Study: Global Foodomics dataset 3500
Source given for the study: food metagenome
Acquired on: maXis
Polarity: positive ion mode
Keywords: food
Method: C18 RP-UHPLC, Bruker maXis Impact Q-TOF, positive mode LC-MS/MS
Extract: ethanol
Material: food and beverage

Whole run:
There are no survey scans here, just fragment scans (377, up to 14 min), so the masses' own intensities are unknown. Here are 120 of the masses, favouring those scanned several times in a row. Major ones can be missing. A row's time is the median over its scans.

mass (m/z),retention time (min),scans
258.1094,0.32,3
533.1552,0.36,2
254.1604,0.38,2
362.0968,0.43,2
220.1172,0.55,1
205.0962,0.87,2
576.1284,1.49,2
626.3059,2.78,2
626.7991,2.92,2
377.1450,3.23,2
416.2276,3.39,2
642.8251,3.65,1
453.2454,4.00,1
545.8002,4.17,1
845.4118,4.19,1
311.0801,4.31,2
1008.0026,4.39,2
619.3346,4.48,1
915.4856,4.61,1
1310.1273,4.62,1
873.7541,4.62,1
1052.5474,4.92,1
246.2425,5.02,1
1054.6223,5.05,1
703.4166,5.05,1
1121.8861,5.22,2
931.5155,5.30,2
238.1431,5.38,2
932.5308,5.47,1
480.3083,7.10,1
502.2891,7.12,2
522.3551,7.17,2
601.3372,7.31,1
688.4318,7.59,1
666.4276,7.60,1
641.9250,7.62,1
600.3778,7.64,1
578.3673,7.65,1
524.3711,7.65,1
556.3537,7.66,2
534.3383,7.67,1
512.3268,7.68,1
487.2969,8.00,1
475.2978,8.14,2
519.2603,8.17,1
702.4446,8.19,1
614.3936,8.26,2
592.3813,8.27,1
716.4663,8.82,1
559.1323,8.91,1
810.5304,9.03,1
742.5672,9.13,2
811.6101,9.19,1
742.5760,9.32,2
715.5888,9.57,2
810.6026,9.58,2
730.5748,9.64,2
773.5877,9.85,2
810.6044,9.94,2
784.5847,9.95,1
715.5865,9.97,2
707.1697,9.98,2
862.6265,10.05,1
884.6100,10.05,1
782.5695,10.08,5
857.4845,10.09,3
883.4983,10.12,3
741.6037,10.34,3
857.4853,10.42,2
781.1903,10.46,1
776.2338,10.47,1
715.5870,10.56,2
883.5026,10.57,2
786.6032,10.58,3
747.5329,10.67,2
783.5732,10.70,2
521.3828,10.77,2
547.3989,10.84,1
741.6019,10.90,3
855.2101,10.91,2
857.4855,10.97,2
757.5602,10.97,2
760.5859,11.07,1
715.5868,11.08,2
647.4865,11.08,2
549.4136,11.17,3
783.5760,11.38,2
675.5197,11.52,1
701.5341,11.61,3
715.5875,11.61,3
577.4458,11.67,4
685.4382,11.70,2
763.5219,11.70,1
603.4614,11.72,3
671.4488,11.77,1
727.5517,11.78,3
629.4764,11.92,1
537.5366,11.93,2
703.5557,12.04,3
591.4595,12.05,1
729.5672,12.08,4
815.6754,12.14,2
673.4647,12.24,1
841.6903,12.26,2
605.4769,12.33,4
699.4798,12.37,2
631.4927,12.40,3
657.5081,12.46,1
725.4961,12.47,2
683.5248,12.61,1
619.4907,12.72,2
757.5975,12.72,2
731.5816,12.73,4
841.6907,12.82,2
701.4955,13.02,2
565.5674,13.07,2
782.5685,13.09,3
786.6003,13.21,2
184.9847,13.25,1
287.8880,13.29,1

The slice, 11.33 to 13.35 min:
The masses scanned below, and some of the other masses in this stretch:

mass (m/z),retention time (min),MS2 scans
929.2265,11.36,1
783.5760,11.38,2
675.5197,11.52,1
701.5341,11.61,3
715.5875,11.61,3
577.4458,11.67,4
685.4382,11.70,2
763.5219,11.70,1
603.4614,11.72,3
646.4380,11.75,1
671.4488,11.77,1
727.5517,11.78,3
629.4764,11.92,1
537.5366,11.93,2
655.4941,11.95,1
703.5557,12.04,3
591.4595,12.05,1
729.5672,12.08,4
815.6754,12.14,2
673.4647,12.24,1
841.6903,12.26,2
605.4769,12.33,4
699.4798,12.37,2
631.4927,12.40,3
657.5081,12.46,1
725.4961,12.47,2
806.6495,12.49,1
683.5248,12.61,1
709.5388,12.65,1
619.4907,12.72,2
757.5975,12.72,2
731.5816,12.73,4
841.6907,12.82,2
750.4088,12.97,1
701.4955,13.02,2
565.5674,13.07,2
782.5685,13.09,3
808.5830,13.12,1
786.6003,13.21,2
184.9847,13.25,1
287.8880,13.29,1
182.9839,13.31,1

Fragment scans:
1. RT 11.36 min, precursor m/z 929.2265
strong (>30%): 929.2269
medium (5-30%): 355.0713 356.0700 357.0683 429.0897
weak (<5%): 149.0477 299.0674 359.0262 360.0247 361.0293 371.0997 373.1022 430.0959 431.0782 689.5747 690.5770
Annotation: Likely siloxane background ion. Estimated probability 0.95.

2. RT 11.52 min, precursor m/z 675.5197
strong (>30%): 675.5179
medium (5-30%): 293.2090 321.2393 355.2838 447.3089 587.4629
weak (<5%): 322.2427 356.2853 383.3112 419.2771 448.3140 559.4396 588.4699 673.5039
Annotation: Tentative composition C39H72NaO7+.
Peaks:
- 355.2838 C21H39O4+
- 383.3112 C21H44NaO4+
- 419.2771 C23H40NaO5+
- 447.3089 C25H44NaO5+
- 675.5179 C39H72NaO7+ (precursor)

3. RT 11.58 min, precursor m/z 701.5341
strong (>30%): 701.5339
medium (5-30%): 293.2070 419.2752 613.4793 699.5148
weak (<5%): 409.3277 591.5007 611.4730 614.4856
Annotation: Tentative composition C41H74NaO7+.
Peaks:
- 293.2070 C16H30NaO3+
- 701.5339 C41H74NaO7+ (precursor)

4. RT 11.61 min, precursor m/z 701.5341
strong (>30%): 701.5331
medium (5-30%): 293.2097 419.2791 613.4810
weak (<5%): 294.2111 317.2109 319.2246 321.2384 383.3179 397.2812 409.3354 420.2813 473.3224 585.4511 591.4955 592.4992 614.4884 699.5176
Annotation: Tentative composition C41H74NaO7+.
Peaks:
- 293.2097 C18H29O3+
- 317.2109 C20H29O3+
- 321.2384 C18H34NaO3+
- 419.2791 C25H39O5+
- 473.3224 C27H46NaO5+
- 701.5331 C41H74NaO7+ (precursor)

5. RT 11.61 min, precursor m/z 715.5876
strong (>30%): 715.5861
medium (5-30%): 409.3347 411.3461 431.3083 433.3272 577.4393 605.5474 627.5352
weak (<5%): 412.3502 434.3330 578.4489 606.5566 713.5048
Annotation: The ion is C43H80NaO6+. Estimated probability 0.99.
Peaks:
- 411.3461 C25H47O4+
- 577.4393 C33H62NaO6+
- 627.5352 C41H71O4+
- 715.5861 C43H80NaO6+ (precursor)

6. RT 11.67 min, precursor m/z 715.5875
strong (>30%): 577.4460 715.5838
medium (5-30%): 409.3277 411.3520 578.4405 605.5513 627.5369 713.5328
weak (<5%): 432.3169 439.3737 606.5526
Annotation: The ion is C43H80NaO6+. This scan alone may not settle the call.

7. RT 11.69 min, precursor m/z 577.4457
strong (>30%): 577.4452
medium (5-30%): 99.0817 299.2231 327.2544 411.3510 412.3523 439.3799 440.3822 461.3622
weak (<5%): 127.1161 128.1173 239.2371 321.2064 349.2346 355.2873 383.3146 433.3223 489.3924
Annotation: The ion is C33H62NaO6+. This scan alone may not settle the call.

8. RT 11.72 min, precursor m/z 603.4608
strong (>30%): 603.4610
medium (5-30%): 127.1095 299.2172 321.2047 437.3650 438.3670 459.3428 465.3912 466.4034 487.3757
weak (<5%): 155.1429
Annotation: Tentative composition C35H64NaO6+.
Peaks:
- 155.1429 C10H19O+
- 299.2172 C15H32NaO4+
- 321.2047 C19H29O4+
- 459.3428 C27H48NaO4+
- 487.3757 C29H52NaO4+
- 603.4610 C35H64NaO6+ (precursor)

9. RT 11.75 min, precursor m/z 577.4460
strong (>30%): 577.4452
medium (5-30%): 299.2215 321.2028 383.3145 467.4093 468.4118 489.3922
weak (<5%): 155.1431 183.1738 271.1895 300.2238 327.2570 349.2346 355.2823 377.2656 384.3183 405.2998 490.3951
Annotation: Tentative composition C33H62NaO6+.
Peaks:
- 155.1431 C10H19O+
- 183.1738 C12H23O+
- 271.1895 C15H27O4+
- 299.2215 C17H31O4+
- 321.2028 C17H30NaO4+
- 349.2346 C19H34NaO4+
- 377.2656 C21H38NaO4+
- 383.3145 C23H43O4+
- 467.4093 C29H55O4+
- 577.4452 C33H62NaO6+ (precursor)

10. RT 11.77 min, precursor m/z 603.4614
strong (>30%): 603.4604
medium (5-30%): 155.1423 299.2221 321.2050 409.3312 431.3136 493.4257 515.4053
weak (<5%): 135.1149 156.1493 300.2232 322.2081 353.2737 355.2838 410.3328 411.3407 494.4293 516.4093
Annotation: Tentative composition C35H64NaO6+.
Peaks:
- 155.1423 C10H19O+
- 299.2221 C17H31O4+
- 321.2050 C19H29O4+
- 355.2838 C21H39O4+
- 409.3312 C25H45O4+
- 411.3407 C23H48NaO4+
- 431.3136 C25H44NaO4+
- 493.4257 C31H57O4+
- 603.4604 C35H64NaO6+ (precursor)

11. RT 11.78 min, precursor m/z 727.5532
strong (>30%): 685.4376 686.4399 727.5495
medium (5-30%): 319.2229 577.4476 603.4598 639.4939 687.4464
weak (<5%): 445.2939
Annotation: Tentative composition C43H76NaO7+. Some main peaks are unassigned, so the spectrum may be mixed.

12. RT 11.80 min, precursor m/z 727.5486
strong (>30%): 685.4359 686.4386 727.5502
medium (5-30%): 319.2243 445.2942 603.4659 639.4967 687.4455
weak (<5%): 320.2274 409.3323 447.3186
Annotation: Tentative composition C43H76NaO7+. This scan alone may not settle the call.

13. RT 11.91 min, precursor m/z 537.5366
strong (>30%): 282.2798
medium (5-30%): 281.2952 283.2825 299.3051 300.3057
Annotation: [M+H]+ of C34H68N2O2; a weak lead is N-[2-(hexadecanoylamino)ethyl]hexadecanamide, CCCCCCCCCCCCCCCC(=O)NCCNC(=O)CCCCCCCCCCCCCCC or something close to it. Estimated probability 0.68.
Peaks:
- 281.2952 C18H37N2+
- 282.2798 C18H36NO+
- 299.3051 C18H39N2O+

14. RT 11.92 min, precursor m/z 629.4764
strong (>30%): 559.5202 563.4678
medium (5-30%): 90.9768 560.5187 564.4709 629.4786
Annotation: Tentative composition C37H66NaO6+.
Peaks:
- 563.4678 C35H63O5+ loss of C2H3NaO
- 629.4786 C37H66NaO6+ (precursor)

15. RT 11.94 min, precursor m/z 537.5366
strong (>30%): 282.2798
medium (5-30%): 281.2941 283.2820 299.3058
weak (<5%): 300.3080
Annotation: Tentative composition C34H69N2O2+. This scan alone may not settle the call.

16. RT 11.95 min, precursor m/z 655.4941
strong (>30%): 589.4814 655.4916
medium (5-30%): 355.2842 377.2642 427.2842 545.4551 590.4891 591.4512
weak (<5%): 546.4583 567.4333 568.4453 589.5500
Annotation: Likely formula C39H68O6 ([M+Na]+, ion C39H68NaO6+). Estimated probability 0.82.
Peaks:
- 355.2842 C21H39O4+
- 377.2642 C21H38NaO4+
- 567.4333 C35H60NaO4+ loss of C4H8O2
- 655.4916 C39H68NaO6+ (precursor)

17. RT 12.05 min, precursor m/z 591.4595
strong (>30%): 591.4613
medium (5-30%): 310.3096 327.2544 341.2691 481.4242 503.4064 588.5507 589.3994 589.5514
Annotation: Tentative composition C34H64NaO6+. This scan alone may not settle the call.

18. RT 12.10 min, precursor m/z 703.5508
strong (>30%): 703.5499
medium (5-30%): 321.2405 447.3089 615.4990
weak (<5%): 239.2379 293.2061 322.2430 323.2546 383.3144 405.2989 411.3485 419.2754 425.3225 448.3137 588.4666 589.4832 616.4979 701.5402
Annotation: Tentative composition C41H76NaO7+.
Peaks:
- 293.2061 C16H30NaO3+
- 383.3144 C23H43O4+
- 405.2989 C25H41O4+
- 419.2754 C23H40NaO5+
- 447.3089 C25H44NaO5+
- 589.4832 C37H65O5+
- 615.4990 C39H67O5+
- 703.5499 C41H76NaO7+ (precursor)

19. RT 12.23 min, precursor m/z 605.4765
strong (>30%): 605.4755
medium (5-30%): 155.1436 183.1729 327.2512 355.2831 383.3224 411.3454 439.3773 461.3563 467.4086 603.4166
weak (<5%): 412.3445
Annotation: Likely formula C35H66O6 ([M+Na]+, ion C35H66NaO6+). This scan alone may not settle the call. Estimated probability 0.90.
Peaks:
- 183.1729 C12H23O+
- 355.2831 C21H39O4+
- 411.3454 C25H47O4+
- 439.3773 C27H51O4+
- 461.3563 C27H50NaO4+
- 467.4086 C29H55O4+
- 605.4755 C35H66NaO6+ (precursor)

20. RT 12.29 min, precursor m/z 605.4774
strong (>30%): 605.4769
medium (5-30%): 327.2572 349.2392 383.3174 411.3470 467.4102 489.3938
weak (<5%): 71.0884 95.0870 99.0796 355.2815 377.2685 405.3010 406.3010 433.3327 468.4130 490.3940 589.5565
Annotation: The ion is C35H66NaO6+. This scan alone may not settle the call.

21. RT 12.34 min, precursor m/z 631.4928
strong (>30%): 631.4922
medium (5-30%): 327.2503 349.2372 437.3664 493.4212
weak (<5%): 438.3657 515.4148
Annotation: Tentative composition C37H68NaO6+.
Peaks:
- 349.2372 C21H33O4+
- 631.4922 C37H68NaO6+ (precursor)

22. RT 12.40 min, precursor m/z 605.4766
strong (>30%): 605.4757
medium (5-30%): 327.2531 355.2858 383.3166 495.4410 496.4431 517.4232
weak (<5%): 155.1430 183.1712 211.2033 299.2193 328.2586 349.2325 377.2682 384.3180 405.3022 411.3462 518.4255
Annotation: Tentative composition C35H66NaO6+.
Peaks:
- 155.1430 C10H19O+
- 211.2033 C14H27O+
- 327.2531 C19H35O4+
- 349.2325 C19H34NaO4+
- 411.3462 C25H47O4+
- 495.4410 C31H59O4+
- 605.4757 C35H66NaO6+ (precursor)

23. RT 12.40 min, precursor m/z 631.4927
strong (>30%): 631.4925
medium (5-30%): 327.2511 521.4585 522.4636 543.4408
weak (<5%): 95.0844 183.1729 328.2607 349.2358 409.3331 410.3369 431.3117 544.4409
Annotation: The ion is C37H68NaO6+. Estimated probability 1.00.
Peaks:
- 95.0844 C7H11+
- 183.1729 C12H23O+
- 349.2358 C21H33O4+
- 431.3117 C25H44NaO4+
- 543.4408 C35H59O4+
- 631.4925 C37H68NaO6+ (precursor)

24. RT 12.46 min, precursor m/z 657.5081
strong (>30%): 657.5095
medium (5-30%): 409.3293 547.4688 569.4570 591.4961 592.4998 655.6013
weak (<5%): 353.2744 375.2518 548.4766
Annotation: Tentative formulas, best first: C41H69O6+, score 0.32.

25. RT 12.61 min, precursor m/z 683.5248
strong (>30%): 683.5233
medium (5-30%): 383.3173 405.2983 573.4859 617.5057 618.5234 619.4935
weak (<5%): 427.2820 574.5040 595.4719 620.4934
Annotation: Tentative composition C41H72NaO6+.
Peaks:
- 427.2820 C25H40NaO4+
- 574.5040 C39H67NaO+•
- 595.4719 C39H63O4+
- 617.5057 C37H70NaO5+ loss of C4H2O
- 619.4935 C38H67O6+ loss of C3H5Na
- 683.5233 C41H72NaO6+ (precursor)

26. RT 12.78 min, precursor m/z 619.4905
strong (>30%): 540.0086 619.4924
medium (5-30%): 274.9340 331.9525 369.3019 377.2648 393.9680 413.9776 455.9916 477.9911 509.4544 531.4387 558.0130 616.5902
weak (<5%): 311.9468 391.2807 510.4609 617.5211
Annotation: The ion is C36H68NaO6+.

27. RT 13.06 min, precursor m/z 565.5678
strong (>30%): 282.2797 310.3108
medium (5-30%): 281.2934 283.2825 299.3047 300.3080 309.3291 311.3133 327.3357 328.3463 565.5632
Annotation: [M+H]+ of C36H72N2O2; a weak lead is N-[2-(hexadecanoylamino)ethyl]octadecanamide, CCCCCCCCCCCCCCCCCC(=O)NCCNC(=O)CCCCCCCCCCCCCCC or something close to it. Estimated probability 0.56.
Peaks:
- 281.2934 C18H37N2+
- 282.2797 C18H36NO+
- 299.3047 C18H39N2O+
- 310.3108 C20H40NO+
- 327.3357 C20H43N2O+
- 565.5632 C36H73N2O2+ (precursor)

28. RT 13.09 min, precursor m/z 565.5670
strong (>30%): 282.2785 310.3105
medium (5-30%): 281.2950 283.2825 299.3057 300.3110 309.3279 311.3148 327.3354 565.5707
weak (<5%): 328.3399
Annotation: [M+H]+ of C36H72N2O2; a weak lead is N-[2-(hexadecanoylamino)ethyl]octadecanamide, CCCCCCCCCCCCCCCCCC(=O)NCCNC(=O)CCCCCCCCCCCCCCC or something close to it. Estimated probability 0.56.
Peaks:
- 281.2950 C18H37N2+
- 282.2785 C18H36NO+
- 299.3057 C18H39N2O+
- 310.3105 C20H40NO+
- 327.3354 C20H43N2O+
- 565.5707 C36H73N2O2+ (precursor)

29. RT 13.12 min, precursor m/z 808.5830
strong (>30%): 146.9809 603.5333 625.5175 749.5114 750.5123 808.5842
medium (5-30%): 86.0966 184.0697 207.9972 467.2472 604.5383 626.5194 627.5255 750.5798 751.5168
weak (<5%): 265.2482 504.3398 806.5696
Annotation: Likely formula C44H84NO8P ([M+Na]+, ion C44H84NNaO8P+). Estimated probability 0.70.
Peaks:
- 86.0966 C5H12N+
- 146.9809 C2H5NaO4P+
- 207.9972 C3H8NNaO6P+
- 265.2482 C16H34NaO+
- 626.5194 C35H74NNaO4P+
- 750.5123 C41H76NaO8P+•
- 808.5842 C44H84NNaO8P+ (precursor)

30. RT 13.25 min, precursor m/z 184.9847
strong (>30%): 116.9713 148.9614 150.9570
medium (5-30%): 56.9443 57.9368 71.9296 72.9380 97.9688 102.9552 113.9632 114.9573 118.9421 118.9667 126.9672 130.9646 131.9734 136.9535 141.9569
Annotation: Likely inorganic or metal-containing ion. Estimated probability 0.80.

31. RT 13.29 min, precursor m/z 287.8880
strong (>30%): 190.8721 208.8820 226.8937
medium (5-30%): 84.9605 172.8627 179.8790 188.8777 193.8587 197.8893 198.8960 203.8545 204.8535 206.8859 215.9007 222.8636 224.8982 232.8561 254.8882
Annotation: Likely inorganic or metal-containing ion. Estimated probability 0.80.

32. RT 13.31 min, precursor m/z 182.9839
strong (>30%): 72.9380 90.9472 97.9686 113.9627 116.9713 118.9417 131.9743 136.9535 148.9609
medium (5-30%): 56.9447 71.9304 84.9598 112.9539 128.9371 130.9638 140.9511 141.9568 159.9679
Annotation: Likely inorganic or metal-containing ion. Estimated probability 0.80.

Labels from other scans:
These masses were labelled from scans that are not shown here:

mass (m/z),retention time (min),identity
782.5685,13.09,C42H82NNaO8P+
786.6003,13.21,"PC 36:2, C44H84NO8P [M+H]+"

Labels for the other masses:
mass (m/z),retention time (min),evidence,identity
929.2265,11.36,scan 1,probably a siloxane background ion
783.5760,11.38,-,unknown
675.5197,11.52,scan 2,tentatively C39H72NaO7+
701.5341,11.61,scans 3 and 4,tentatively C41H74NaO7+
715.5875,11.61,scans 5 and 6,C43H80NaO6+
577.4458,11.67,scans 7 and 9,probably C33H62NaO6+
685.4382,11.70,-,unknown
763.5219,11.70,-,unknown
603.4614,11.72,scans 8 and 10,tentatively C35H64NaO6+
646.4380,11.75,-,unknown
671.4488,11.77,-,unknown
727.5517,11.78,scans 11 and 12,tentatively C43H76NaO7+ (the spectrum may be mixed)
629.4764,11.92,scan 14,tentatively C37H66NaO6+
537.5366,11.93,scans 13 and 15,"tentatively N-[2-(hexadecanoylamino)ethyl]hexadecanamide or an isomer, C34H68N2O2 [M+H]+, usually a lab contaminant"
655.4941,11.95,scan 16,probably C39H68O6 [M+Na]+
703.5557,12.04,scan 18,tentatively C41H76NaO7+
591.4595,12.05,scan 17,tentatively C34H64NaO6+
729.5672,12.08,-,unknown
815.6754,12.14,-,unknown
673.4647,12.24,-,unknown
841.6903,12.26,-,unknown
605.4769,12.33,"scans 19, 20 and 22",probably C35H66O6 [M+Na]+
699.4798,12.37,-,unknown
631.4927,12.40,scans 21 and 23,tentatively C37H68NaO6+
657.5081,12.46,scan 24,unknown
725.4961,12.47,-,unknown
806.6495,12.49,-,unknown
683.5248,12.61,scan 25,tentatively C41H72NaO6+
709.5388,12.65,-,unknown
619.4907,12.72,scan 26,probably C36H68NaO6+
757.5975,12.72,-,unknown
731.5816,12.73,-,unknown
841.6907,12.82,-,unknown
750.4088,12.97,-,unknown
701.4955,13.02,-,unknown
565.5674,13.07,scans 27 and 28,"tentatively N-[2-(hexadecanoylamino)ethyl]octadecanamide or an isomer, C36H72N2O2 [M+H]+, usually a lab contaminant"
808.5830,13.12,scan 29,probably C44H84NO8P [M+Na]+
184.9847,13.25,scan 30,probably an inorganic or metal-containing ion
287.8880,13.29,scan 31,probably an inorganic or metal-containing ion
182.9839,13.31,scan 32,probably an inorganic or metal-containing ion